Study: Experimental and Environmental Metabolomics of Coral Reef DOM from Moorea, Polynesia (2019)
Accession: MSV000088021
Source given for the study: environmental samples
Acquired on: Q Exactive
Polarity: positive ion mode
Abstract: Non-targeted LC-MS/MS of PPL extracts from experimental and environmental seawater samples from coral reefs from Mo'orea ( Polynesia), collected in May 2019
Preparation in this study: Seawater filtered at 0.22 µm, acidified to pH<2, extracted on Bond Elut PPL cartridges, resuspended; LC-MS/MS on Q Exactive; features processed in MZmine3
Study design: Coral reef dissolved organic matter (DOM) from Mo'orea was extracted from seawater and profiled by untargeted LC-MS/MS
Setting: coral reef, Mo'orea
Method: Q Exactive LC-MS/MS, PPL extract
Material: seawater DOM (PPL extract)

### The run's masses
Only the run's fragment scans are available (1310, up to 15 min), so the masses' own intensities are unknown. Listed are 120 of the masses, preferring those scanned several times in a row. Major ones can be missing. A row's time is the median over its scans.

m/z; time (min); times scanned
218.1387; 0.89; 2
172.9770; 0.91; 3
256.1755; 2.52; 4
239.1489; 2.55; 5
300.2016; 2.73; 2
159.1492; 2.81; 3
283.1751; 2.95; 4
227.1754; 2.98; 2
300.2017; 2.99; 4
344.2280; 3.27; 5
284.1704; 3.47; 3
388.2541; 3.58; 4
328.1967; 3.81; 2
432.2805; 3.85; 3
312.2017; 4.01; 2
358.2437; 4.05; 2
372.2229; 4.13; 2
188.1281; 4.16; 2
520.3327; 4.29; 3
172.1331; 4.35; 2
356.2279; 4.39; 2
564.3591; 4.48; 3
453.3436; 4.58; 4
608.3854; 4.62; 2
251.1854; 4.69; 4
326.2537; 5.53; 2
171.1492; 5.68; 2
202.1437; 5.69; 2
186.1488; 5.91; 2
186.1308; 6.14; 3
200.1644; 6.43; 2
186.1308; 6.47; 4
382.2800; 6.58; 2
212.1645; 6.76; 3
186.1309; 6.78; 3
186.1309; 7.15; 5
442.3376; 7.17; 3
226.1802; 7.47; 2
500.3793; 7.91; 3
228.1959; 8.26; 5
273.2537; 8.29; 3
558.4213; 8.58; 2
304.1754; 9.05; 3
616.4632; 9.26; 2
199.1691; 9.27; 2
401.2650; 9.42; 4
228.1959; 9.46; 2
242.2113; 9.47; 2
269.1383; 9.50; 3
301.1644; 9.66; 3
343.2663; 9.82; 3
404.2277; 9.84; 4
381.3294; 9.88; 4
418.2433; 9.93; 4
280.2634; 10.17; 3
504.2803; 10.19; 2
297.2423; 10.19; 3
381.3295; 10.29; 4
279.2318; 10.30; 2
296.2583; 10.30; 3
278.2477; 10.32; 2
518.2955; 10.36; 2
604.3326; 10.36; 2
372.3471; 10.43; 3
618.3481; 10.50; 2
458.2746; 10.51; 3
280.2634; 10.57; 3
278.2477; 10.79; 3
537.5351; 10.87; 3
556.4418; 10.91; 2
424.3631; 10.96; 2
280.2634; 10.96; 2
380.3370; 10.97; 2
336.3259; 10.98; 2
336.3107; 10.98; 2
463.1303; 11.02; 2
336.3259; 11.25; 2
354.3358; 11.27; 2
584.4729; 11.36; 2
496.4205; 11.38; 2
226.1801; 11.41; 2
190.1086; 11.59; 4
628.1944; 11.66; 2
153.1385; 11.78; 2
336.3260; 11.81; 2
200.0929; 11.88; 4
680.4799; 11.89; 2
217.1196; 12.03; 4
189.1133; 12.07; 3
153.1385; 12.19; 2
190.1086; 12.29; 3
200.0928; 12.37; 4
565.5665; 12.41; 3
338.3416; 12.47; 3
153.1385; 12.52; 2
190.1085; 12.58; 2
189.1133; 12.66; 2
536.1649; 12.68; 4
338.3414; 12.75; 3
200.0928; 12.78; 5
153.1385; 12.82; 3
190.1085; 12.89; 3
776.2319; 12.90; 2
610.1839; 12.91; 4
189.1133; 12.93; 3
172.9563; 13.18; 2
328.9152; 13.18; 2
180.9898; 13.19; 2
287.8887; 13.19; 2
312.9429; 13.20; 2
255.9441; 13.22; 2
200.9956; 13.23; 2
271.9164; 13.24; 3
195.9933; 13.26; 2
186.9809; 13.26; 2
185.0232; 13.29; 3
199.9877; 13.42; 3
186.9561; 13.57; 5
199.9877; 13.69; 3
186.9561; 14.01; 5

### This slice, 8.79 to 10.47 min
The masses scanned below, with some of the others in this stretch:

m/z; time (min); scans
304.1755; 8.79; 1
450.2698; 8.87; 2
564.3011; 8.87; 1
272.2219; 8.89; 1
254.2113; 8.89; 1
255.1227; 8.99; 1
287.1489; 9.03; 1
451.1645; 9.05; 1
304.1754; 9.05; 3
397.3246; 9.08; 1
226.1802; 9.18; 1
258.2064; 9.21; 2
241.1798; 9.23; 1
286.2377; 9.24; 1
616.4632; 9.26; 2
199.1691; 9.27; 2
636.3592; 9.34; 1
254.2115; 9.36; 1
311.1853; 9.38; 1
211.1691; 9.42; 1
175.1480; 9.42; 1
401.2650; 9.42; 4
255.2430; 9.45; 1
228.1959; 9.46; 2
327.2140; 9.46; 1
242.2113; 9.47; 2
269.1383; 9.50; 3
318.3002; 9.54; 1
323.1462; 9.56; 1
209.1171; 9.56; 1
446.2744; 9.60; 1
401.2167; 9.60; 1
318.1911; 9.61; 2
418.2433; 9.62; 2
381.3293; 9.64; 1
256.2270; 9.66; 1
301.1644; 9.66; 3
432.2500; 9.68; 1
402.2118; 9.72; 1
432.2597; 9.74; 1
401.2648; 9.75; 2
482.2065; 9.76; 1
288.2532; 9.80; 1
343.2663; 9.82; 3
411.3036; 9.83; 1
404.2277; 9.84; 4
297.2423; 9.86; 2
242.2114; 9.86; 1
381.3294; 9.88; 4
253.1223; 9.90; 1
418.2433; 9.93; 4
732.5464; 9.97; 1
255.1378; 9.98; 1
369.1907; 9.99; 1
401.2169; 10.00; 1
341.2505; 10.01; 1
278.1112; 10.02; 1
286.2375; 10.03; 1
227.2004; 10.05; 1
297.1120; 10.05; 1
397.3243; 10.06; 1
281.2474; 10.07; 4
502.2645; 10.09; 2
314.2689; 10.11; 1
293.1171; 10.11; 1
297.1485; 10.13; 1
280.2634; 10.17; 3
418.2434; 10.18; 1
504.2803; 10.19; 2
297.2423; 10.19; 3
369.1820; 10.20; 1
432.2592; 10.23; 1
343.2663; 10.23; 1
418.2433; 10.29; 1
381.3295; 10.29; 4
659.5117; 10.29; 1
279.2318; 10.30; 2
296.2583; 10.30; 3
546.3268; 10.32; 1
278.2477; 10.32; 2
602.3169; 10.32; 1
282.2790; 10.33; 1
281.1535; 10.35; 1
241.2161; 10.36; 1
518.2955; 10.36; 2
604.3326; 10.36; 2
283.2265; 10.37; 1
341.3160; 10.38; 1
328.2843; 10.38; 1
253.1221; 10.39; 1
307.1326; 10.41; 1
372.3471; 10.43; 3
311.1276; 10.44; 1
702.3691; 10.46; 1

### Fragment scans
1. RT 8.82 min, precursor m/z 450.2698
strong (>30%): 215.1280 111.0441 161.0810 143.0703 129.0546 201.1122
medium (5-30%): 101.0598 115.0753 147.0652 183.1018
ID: Ion C21H40NO9+, likely [M+NH4]+ of C21H36O9; structure open. (p = 0.98).
Peak formulas, by exact mass: 101.0598: C5H9O2+; 111.0441: C6H7O2+; 115.0753: C6H11O2+; 129.0546: C6H9O3+; 143.0703: C7H11O3+; 147.0652: C6H11O4+; 161.0810: C7H13O4+; 183.1018: C10H15O3+; 201.1122: C10H17O4+; 215.1280: C11H19O4+

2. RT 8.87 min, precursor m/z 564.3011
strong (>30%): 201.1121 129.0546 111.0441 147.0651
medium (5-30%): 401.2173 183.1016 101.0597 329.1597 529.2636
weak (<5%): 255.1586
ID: Ion C26H46NO12+, likely [M+NH4]+ of C26H42O12; structure open. (p = 0.98). Likely class: Carboxylic acids and derivatives.
Candidates for C26H42O12 [M+NH4]+, with the chance of each: O=C(O)CCCCC(=O)OCCCCOC(=O)CCCCC(=O)OCCCCOC(=O)CCCCC(=O)O (in silico) 0.18; not listed 0.82
Peak formulas, by exact mass: 101.0597: C5H9O2+; 111.0441: C6H7O2+; 129.0546: C6H9O3+; 147.0651: C6H11O4+; 183.1016: C10H15O3+; 201.1121: C10H17O4+; 255.1586: C14H23O4+; 329.1597: C16H25O7+; 401.2173: C20H33O8+; 529.2636: C26H41O11+

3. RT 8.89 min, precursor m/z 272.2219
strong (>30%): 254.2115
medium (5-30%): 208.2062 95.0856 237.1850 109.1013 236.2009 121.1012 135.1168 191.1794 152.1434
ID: Ion C15H30NO3+, likely [M+H]+ of C15H29NO3; structure open. (p = 0.98).
Candidates for C15H29NO3 [M+H]+, with the chance of each: 15-amino-15-oxopentadecanoic acid, NC(=O)CCCCCCCCCCCCCC(=O)O (in silico) 0.16; not listed 0.84
Peak formulas, by exact mass: 95.0856: C7H11+; 109.1013: C8H13+; 121.1012: C9H13+; 135.1168: C10H15+; 152.1434: C10H18N+; 191.1794: C14H23+; 208.2062: C14H26N+; 236.2009: C15H26NO+; 237.1850: C15H25O2+; 254.2115: C15H28NO2+

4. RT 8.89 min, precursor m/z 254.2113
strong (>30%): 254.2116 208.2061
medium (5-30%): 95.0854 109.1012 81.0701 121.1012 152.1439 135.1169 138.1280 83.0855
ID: Comes out with scan 3, and the two masses fit one molecule, C15H29NO3, as [M+H]+ there and [M+H-H2O]+ here. That would make the ion C15H28NO2+.
Peak formulas, by exact mass: 81.0701: C6H9+; 83.0855: C6H11+; 95.0854: C7H11+; 109.1012: C8H13+; 121.1012: C9H13+; 135.1169: C10H15+; 138.1280: C9H16N+; 152.1439: C10H18N+; 208.2061: C14H26N+; 254.2116: precursor

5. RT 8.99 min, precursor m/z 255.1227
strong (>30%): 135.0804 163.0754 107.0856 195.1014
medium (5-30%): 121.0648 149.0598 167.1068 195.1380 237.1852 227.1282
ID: Composition C13H19O5+; not identified further. (p = 1.00).
Peak formulas, by exact mass: 107.0856: C8H11+; 121.0648: C8H9O+; 135.0804: C9H11O+; 149.0598: C9H9O2+; 163.0754: C10H11O2+; 167.1068: C10H15O2+; 195.1014: C11H15O3+; 227.1282: C12H19O4+

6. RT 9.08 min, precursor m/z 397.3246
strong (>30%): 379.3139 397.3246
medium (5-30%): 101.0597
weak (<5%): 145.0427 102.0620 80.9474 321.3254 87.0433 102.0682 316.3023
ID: Losses from the precursor: H2O to 379.3139. By mass alone: 101.0597 C5H9O2+. Ranked ion formulas (unconfirmed): C23H45N2OS+ 0.36.

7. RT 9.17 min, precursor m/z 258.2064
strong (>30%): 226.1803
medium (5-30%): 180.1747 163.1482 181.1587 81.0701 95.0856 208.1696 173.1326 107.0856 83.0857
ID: Ion C14H28NO3+, likely [M+H]+ of C14H27NO3; structure open. (p = 0.99). Likely class: Fatty Acyls.
Candidates for C14H27NO3 [M+H]+, with the chance of each: COC(=O)CCCCCCCCCCCC(N)=O (in silico) 0.09; 14-amino-14-oxotetradecanoic acid, NC(=O)CCCCCCCCCCCCC(=O)O (in silico) 0.03; not listed 0.88
Peak formulas, by exact mass: 81.0701: C6H9+; 83.0857: C6H11+; 95.0856: C7H11+; 107.0856: C8H11+; 163.1482: C12H19+; 173.1326: C13H17+; 180.1747: C12H22N+; 181.1587: C12H21O+; 208.1696: C13H22NO+; 226.1803: C13H24NO2+

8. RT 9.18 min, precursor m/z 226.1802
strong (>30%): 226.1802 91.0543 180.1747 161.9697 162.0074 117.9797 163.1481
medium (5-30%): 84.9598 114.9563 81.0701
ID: Composition C13H24NO2+; not identified further. (p = 0.98).
Peak formulas, by exact mass: 81.0701: C6H9+; 91.0543: C7H7+; 163.1481: C12H19+; 180.1747: C12H22N+; 226.1802: precursor

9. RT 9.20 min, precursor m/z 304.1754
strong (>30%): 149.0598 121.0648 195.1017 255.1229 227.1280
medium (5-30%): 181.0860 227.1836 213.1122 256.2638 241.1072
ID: Ion C14H26NO6+, likely [M+NH4]+ of C14H22O6; structure open. (p = 0.98).
Peak formulas, by exact mass: 121.0648: C8H9O+; 149.0598: C9H9O2+; 195.1017: C11H15O3+; 213.1122: C11H17O4+; 227.1280: C12H19O4+; 241.1072: C12H17O5+; 255.1229: C13H19O5+

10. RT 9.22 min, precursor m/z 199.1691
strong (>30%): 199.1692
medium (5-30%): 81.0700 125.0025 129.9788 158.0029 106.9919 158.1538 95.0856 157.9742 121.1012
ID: Ion C12H23O2+, likely [M+H]+ of C12H22O2; structure open.

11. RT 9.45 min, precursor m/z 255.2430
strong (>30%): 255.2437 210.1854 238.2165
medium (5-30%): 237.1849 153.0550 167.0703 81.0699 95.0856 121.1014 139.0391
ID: Ion formula probably C15H31N2O+. The call may need more than this one scan. (p = 0.64).
Peak formulas, by exact mass: 81.0699: C6H9+; 95.0856: C7H11+; 121.1014: C9H13+; 210.1854: C13H24NO+; 238.2165: C15H28NO+; 255.2437: precursor

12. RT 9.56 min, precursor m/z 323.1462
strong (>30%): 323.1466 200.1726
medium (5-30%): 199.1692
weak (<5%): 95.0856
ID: Composition C15H24NaO6+; not identified further. This ion alone may not settle the call.

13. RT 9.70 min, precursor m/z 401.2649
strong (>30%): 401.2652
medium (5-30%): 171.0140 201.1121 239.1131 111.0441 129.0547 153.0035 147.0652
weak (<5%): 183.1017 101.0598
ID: Ion formula probably C20H37N2O6+. This ion alone may not settle the call. (p = 0.63).
Peak formulas, by exact mass: 101.0598: C5H9O2+; 111.0441: C6H7O2+; 129.0547: C6H9O3+; 147.0652: C6H11O4+; 183.1017: C10H15O3+; 201.1121: C10H17O4+; 401.2652: precursor

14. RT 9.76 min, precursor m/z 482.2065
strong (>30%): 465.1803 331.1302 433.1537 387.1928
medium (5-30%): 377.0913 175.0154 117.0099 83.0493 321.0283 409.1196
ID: Ion formula probably C20H38NO8P2+. (p = 0.72).
Peak formulas, by exact mass: 83.0493: C5H7O+; 175.0154: C6H8O4P+; 409.1196: C16H27O8P2+; 433.1537: C19H31O7P2+; 465.1803: C20H35O8P2+

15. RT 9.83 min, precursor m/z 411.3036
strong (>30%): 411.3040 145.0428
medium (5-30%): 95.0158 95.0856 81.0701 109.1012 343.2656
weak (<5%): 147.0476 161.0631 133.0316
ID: By mass alone: 109.1012 C8H13+, 95.0856 C7H11+, 81.0701 C6H9+. Ranked ion formulas (unconfirmed): C23H43N2O2S+ 0.37.

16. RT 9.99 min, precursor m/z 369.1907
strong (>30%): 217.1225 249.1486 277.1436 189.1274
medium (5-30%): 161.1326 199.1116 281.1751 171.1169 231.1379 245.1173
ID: Composition C19H29O7+; not identified further. (p = 1.00).
Peak formulas, by exact mass: 161.1326: C12H17+; 171.1169: C13H15+; 189.1274: C13H17O+; 199.1116: C14H15O+; 217.1225: C14H17O2+; 231.1379: C15H19O2+; 249.1486: C15H21O3+; 277.1436: C16H21O4+; 281.1751: C16H25O4+

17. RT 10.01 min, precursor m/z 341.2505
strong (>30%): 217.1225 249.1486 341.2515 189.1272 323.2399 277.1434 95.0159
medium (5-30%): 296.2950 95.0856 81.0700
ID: Losses from the precursor: H2O to 323.2399. By mass alone: 95.0856 C7H11+, 81.0700 C6H9+.

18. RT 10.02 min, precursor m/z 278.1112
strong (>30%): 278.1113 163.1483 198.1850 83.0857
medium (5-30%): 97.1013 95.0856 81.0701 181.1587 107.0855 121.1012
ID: Ion formula probably C12H25BrNO+. (p = 0.70).
Candidates for C12H24BrNO [M+H]+, with the chance of each: 12-bromododecanamide, NC(=O)CCCCCCCCCCCBr 0.37; not listed 0.63
Peak formulas, by exact mass: 81.0701: C6H9+; 83.0857: C6H11+; 95.0856: C7H11+; 97.1013: C7H13+; 107.0855: C8H11+; 121.1012: C9H13+; 198.1850: C12H24NO+; 278.1113: precursor

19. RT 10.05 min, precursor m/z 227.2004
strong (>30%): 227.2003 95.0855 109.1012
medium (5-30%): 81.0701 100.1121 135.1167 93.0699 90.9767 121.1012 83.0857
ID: Ion C14H27O2+, likely [M+H]+ of C14H26O2; structure open. (p = 0.95).
Peak formulas, by exact mass: 81.0701: C6H9+; 83.0857: C6H11+; 93.0699: C7H9+; 95.0855: C7H11+; 109.1012: C8H13+; 121.1012: C9H13+; 227.2003: precursor

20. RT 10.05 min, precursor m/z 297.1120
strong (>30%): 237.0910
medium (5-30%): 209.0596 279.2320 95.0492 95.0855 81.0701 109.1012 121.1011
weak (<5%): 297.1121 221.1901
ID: Composition C18H17O4+; not identified further. (p = 0.99).
Peak formulas, by exact mass: 81.0701: C6H9+; 95.0492: C6H7O+; 95.0855: C7H11+; 209.0596: C14H9O2+; 237.0910: C16H13O2+; 297.1121: precursor

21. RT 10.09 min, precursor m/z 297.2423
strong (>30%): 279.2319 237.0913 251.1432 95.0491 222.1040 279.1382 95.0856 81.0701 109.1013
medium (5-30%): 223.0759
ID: Composition C18H33O3+; not identified further. (p = 0.99).
Peak formulas, by exact mass: 81.0701: C6H9+; 95.0491: C6H7O+; 95.0856: C7H11+; 109.1013: C8H13+; 279.2319: C18H31O2+

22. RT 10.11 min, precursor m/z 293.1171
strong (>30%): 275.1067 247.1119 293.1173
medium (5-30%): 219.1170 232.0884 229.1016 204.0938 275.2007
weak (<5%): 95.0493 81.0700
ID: Ion C19H17O3+, likely [M+H]+ of C19H16O3; structure open. (p = 0.84).
Peak formulas, by exact mass: 81.0700: C6H9+; 95.0493: C6H7O+; 204.0938: C16H12+•; 219.1170: C17H15+; 229.1016: C18H13+; 232.0884: C17H12O+•; 247.1119: C18H15O+; 275.1067: C19H15O2+; 293.1173: precursor

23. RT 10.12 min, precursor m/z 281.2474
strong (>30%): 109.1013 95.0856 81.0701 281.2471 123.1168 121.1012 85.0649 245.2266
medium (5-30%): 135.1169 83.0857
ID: Composition C18H33O2+; not identified further. (p = 1.00). Likely class: Fatty Acyls.
Peak formulas, by exact mass: 81.0701: C6H9+; 83.0857: C6H11+; 85.0649: C5H9O+; 95.0856: C7H11+; 109.1013: C8H13+; 121.1012: C9H13+; 123.1168: C9H15+; 135.1169: C10H15+; 245.2266: C18H29+; 281.2471: precursor

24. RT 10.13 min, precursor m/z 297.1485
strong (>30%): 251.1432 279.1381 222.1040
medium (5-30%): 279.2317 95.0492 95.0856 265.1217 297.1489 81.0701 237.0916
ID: Composition C19H21O3+; not identified further. (p = 1.00).
Peak formulas, by exact mass: 81.0701: C6H9+; 95.0492: C6H7O+; 95.0856: C7H11+; 222.1040: C16H14O+•; 237.0916: C16H13O2+; 251.1432: C18H19O+; 265.1217: C18H17O2+; 279.1381: C19H19O2+; 297.1489: precursor

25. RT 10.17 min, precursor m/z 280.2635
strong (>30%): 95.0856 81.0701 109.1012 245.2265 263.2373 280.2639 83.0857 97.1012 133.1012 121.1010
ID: Composition C18H34NO+; not identified further. (p = 0.99).
Peak formulas, by exact mass: 81.0701: C6H9+; 83.0857: C6H11+; 95.0856: C7H11+; 97.1012: C7H13+; 109.1012: C8H13+; 121.1010: C9H13+; 133.1012: C10H13+; 245.2265: C18H29+; 263.2373: C18H31O+; 280.2639: precursor

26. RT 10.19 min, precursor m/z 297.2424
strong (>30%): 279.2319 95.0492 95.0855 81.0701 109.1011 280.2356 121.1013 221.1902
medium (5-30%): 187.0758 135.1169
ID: Composition C18H33O3+; not identified further. (p = 1.00).
Peak formulas, by exact mass: 81.0701: C6H9+; 95.0492: C6H7O+; 95.0855: C7H11+; 109.1011: C8H13+; 121.1013: C9H13+; 135.1169: C10H15+; 221.1902: C15H25O+; 279.2319: C18H31O2+

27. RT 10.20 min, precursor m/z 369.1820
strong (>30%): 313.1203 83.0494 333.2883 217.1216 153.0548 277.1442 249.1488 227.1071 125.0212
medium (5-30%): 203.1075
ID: Losses from the precursor: C4H8 to 313.1203. By mass alone: 153.0548 C8H9O3+, 83.0494 C5H7O+.

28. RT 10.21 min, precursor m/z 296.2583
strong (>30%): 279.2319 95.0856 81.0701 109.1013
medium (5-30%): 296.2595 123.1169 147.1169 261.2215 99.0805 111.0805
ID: Composition C18H34NO2+; not identified further. (p = 1.00).
Peak formulas, by exact mass: 81.0701: C6H9+; 95.0856: C7H11+; 99.0805: C6H11O+; 109.1013: C8H13+; 111.0805: C7H11O+; 123.1169: C9H15+; 147.1169: C11H15+; 261.2215: C18H29O+; 279.2319: C18H31O2+; 296.2595: precursor

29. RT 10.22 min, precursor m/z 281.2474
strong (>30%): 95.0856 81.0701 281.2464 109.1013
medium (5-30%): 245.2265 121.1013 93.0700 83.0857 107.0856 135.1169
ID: Composition C18H33O2+; not identified further. (p = 1.00). Likely class: Fatty Acyls.
Peak formulas, by exact mass: 81.0701: C6H9+; 83.0857: C6H11+; 93.0700: C7H9+; 95.0856: C7H11+; 107.0856: C8H11+; 109.1013: C8H13+; 121.1013: C9H13+; 135.1169: C10H15+; 245.2265: C18H29+; 281.2464: precursor

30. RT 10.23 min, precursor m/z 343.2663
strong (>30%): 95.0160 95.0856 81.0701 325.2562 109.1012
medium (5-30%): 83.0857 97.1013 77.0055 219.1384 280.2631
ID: Ion formula probably C20H39O2S+. (p = 0.80).
Peak formulas, by exact mass: 77.0055: C2H5OS+; 81.0701: C6H9+; 83.0857: C6H11+; 95.0160: C2H7O2S+; 95.0856: C7H11+; 97.1013: C7H13+; 109.1012: C8H13+; 325.2562: C20H37OS+

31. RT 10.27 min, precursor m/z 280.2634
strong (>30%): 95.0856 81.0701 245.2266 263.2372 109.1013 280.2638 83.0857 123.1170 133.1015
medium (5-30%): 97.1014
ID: Composition C18H34NO+; not identified further. (p = 0.99). Likely class: Fatty Acyls.
Peak formulas, by exact mass: 81.0701: C6H9+; 83.0857: C6H11+; 95.0856: C7H11+; 97.1014: C7H13+; 109.1013: C8H13+; 123.1170: C9H15+; 133.1015: C10H13+; 245.2266: C18H29+; 263.2372: C18H31O+; 280.2638: precursor

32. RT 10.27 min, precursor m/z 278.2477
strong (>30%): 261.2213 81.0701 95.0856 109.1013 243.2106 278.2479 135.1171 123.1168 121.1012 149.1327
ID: Composition C18H32NO+; not identified further. (p = 0.96).
Peak formulas, by exact mass: 81.0701: C6H9+; 95.0856: C7H11+; 109.1013: C8H13+; 121.1012: C9H13+; 123.1168: C9H15+; 135.1171: C10H15+; 149.1327: C11H17+; 243.2106: C18H27+; 261.2213: C18H29O+; 278.2479: precursor

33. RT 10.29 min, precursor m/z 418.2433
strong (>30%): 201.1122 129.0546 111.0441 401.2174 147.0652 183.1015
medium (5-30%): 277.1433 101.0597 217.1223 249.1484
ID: Composition C20H36NO8+; not identified further. (p = 1.00).
Peak formulas, by exact mass: 101.0597: C5H9O2+; 111.0441: C6H7O2+; 129.0546: C6H9O3+; 147.0652: C6H11O4+; 183.1015: C10H15O3+; 201.1122: C10H17O4+; 217.1223: C14H17O2+; 401.2174: C20H33O8+

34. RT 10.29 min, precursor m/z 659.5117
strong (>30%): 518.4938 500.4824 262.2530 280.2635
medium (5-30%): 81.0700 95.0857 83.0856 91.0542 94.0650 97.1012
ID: Ion C36H72N2O6P+, likely [M+H]+ of C36H71N2O6P; structure open. (p = 1.00). Likely class: Organic phosphoric acids and derivatives.
Peak formulas, by exact mass: 81.0700: C6H9+; 83.0856: C6H11+; 91.0542: C7H7+; 94.0650: C6H8N+; 95.0857: C7H11+; 97.1012: C7H13+; 262.2530: C18H32N+; 280.2635: C18H34NO+; 500.4824: C34H62NO+; 518.4938: C34H64NO2+

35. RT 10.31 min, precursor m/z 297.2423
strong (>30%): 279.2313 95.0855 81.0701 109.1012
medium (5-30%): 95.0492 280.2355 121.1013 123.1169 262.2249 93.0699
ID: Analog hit: 8-hydroxy-8-(3-octyloxiran-2-yl)octanoic acid | CCCCCCCCC1OC1C(O)CCCCCCC(=O)O | [M+H]+ | delta -18.0106 | -H2O. That gives C18H33O3+. The formula is firmer than the structure.
Peak formulas, by exact mass: 81.0701: C6H9+; 93.0699: C7H9+; 95.0855: C7H11+; 109.1012: C8H13+; 121.1013: C9H13+; 123.1169: C9H15+; 279.2313: C18H31O2+

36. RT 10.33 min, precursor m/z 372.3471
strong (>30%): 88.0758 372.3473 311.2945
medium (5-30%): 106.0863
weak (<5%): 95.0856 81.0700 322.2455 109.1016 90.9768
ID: Ion C22H46NO3+, likely [M+H]+ of C22H45NO3; structure open. (p = 0.99). Likely class: Fatty Acyls.
Candidates for C22H45NO3 [M+H]+, with the chance of each: N,N-bis(2-hydroxyethyl)octadecanamide, CCCCCCCCCCCCCCCCCC(=O)N(CCO)CCO 0.28; 2-(2-hydroxyethylamino)ethyl octadecanoate, CCCCCCCCCCCCCCCCCC(=O)OCCNCCO 0.24; not listed 0.48
Peak formulas, by exact mass: 88.0758: C4H10NO+; 106.0863: C4H12NO2+; 311.2945: C20H39O2+; 372.3473: precursor

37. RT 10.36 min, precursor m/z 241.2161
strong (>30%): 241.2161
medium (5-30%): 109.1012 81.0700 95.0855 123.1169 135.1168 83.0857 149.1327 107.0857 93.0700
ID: Composition C15H29O2+; not identified further. (p = 1.00).
Peak formulas, by exact mass: 81.0700: C6H9+; 83.0857: C6H11+; 93.0700: C7H9+; 95.0855: C7H11+; 107.0857: C8H11+; 109.1012: C8H13+; 123.1169: C9H15+; 241.2161: precursor

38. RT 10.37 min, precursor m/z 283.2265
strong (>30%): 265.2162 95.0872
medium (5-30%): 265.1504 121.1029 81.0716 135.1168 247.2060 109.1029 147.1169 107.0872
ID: Composition C17H31O3+; not identified further. This ion alone may not settle the call.

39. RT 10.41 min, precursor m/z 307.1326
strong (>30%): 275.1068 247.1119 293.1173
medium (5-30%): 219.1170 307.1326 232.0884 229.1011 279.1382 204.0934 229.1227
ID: Ion formula probably C20H19O3+. (p = 0.85).
Peak formulas, by exact mass: 219.1170: C17H15+; 229.1011: C18H13+; 232.0884: C17H12O+•; 247.1119: C18H15O+; 275.1068: C19H15O2+; 279.1382: C19H19O2+; 293.1173: C19H17O3+; 307.1326: precursor

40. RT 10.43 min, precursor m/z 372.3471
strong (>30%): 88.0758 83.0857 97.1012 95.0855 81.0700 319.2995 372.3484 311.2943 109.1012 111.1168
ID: Composition C22H46NO3+; not identified further. (p = 0.99).
Peak formulas, by exact mass: 81.0700: C6H9+; 83.0857: C6H11+; 95.0855: C7H11+; 97.1012: C7H13+; 109.1012: C8H13+; 111.1168: C8H15+; 311.2943: C20H39O2+; 319.2995: C22H39O+; 372.3484: precursor

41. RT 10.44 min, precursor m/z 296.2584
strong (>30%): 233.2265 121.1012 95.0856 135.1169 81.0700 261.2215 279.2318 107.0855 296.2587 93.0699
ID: Composition C18H34NO2+; not identified further. (p = 1.00).
Peak formulas, by exact mass: 81.0700: C6H9+; 93.0699: C7H9+; 95.0856: C7H11+; 107.0855: C8H11+; 121.1012: C9H13+; 135.1169: C10H15+; 233.2265: C17H29+; 261.2215: C18H29O+; 279.2318: C18H31O2+; 296.2587: precursor

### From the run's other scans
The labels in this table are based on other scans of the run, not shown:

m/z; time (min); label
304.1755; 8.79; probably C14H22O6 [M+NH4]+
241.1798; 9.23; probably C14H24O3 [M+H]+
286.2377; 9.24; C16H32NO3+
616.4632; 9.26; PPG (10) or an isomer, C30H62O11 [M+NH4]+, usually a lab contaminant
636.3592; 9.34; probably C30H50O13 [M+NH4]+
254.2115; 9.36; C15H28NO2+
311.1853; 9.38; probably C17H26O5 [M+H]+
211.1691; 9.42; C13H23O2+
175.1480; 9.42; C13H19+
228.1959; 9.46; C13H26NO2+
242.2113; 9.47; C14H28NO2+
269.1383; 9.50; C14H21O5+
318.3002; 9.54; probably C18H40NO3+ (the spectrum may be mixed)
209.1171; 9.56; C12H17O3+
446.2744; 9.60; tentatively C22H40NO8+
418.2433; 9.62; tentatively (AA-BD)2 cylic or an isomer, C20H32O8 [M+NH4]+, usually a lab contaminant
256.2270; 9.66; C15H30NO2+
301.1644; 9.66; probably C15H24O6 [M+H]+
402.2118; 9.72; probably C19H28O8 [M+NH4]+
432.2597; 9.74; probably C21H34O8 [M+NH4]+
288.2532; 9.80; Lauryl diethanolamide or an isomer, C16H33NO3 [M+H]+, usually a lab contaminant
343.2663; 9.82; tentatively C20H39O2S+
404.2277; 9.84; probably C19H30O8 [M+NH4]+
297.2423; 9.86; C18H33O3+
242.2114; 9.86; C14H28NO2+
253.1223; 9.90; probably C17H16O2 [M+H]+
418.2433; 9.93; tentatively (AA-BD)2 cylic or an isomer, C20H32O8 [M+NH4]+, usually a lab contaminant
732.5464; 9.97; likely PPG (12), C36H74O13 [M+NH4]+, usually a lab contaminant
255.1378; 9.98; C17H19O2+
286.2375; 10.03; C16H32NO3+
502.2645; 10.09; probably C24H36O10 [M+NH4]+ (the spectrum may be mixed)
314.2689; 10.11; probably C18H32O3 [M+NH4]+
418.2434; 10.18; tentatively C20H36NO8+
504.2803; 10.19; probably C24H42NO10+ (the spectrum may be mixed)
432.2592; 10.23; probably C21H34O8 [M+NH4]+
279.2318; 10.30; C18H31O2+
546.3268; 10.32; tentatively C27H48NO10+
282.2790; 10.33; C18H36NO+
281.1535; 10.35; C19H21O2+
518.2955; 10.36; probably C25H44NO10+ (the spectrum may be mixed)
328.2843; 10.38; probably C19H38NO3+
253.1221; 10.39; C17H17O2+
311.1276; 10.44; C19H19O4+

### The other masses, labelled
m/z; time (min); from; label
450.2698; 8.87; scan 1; probably C21H36O9 [M+NH4]+
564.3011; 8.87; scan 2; probably C26H42O12 [M+NH4]+
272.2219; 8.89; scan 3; probably C15H29NO3 [M+H]+
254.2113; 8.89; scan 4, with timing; probably [M+H-H2O]+ of the molecule that gives 272.2219 (C15H29NO3)
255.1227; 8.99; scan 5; C13H19O5+
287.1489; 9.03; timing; probably [M+H]+ of the molecule that gives 304.1754 (C14H22O6)
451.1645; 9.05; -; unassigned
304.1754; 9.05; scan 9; probably C14H22O6 [M+NH4]+
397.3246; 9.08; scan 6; unassigned
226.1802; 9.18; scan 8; C13H24NO2+
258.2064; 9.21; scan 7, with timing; probably [M+NH4]+ of the molecule that gives 241.1798 (C14H24O3)
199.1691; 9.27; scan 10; probably C12H22O2 [M+H]+
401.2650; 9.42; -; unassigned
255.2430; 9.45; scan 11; tentatively C15H31N2O+
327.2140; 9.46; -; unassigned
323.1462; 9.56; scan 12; probably C15H24NaO6+
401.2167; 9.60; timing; probably [M+H]+ of the molecule that gives 418.2433 (tentatively (AA-BD)2 cylic or an isomer), usually a lab contaminant
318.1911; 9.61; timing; probably [M+NH4]+ of the molecule that gives 301.1644 (C15H24O6)
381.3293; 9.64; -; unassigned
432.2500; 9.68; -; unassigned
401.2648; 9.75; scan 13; tentatively C20H37N2O6+
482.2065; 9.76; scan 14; tentatively C20H38NO8P2+
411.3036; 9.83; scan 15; unassigned
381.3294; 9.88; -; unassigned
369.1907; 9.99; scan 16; C19H29O7+
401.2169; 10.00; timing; probably [M+H]+ of the molecule that gives 418.2433 (tentatively (AA-BD)2 cylic or an isomer), usually a lab contaminant
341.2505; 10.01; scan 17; unassigned
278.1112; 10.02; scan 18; tentatively C12H25BrNO+
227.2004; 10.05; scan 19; probably C14H26O2 [M+H]+
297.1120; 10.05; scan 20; C18H17O4+
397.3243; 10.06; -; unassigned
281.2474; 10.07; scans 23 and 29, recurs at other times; C18H33O2+ (perhaps background, or a peak's tail)
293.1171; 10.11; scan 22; probably C19H16O3 [M+H]+
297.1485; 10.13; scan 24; C19H21O3+
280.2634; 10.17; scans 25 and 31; C18H34NO+
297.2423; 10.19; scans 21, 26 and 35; C18H33O3+
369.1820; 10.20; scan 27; unassigned
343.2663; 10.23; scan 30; tentatively C20H39O2S+
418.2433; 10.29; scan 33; C20H36NO8+
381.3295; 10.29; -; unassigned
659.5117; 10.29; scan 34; probably C36H71N2O6P [M+H]+
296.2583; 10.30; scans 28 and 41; C18H34NO2+
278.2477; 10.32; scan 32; C18H32NO+
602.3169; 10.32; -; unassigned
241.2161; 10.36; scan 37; C15H29O2+
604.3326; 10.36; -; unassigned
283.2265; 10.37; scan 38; probably C17H31O3+
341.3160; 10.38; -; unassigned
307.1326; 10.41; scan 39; tentatively C20H19O3+
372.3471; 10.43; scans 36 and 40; probably C22H45NO3 [M+H]+
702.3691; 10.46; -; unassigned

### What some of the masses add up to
- At 8.89 min, 2 masses probably come from one molecule, C15H29NO3: 272.2219 [M+H]+ and 254.2113 [M+H-H2O]+.
- At 9.05 min, 2 masses probably come from one molecule, C14H22O6: 304.1754 [M+NH4]+ and 287.1489 [M+H]+.
- At 9.23 min, 2 masses probably come from one molecule, C14H24O3: 241.1798 [M+H]+ and 258.2064 [M+NH4]+.
- At 9.62 min, 2 masses probably come from one molecule, tentatively (AA-BD)2 cylic or an isomer (C20H32O8), usually a lab contaminant: 418.2433 [M+NH4]+ and 401.2167 [M+H]+.
- At 9.66 min, 2 masses probably come from one molecule, C15H24O6: 301.1644 [M+H]+ and 318.1911 [M+NH4]+.
- At 9.93 min, 2 masses probably come from one molecule, tentatively (AA-BD)2 cylic or an isomer (C20H32O8), usually a lab contaminant: 418.2433 [M+NH4]+ and 401.2169 [M+H]+.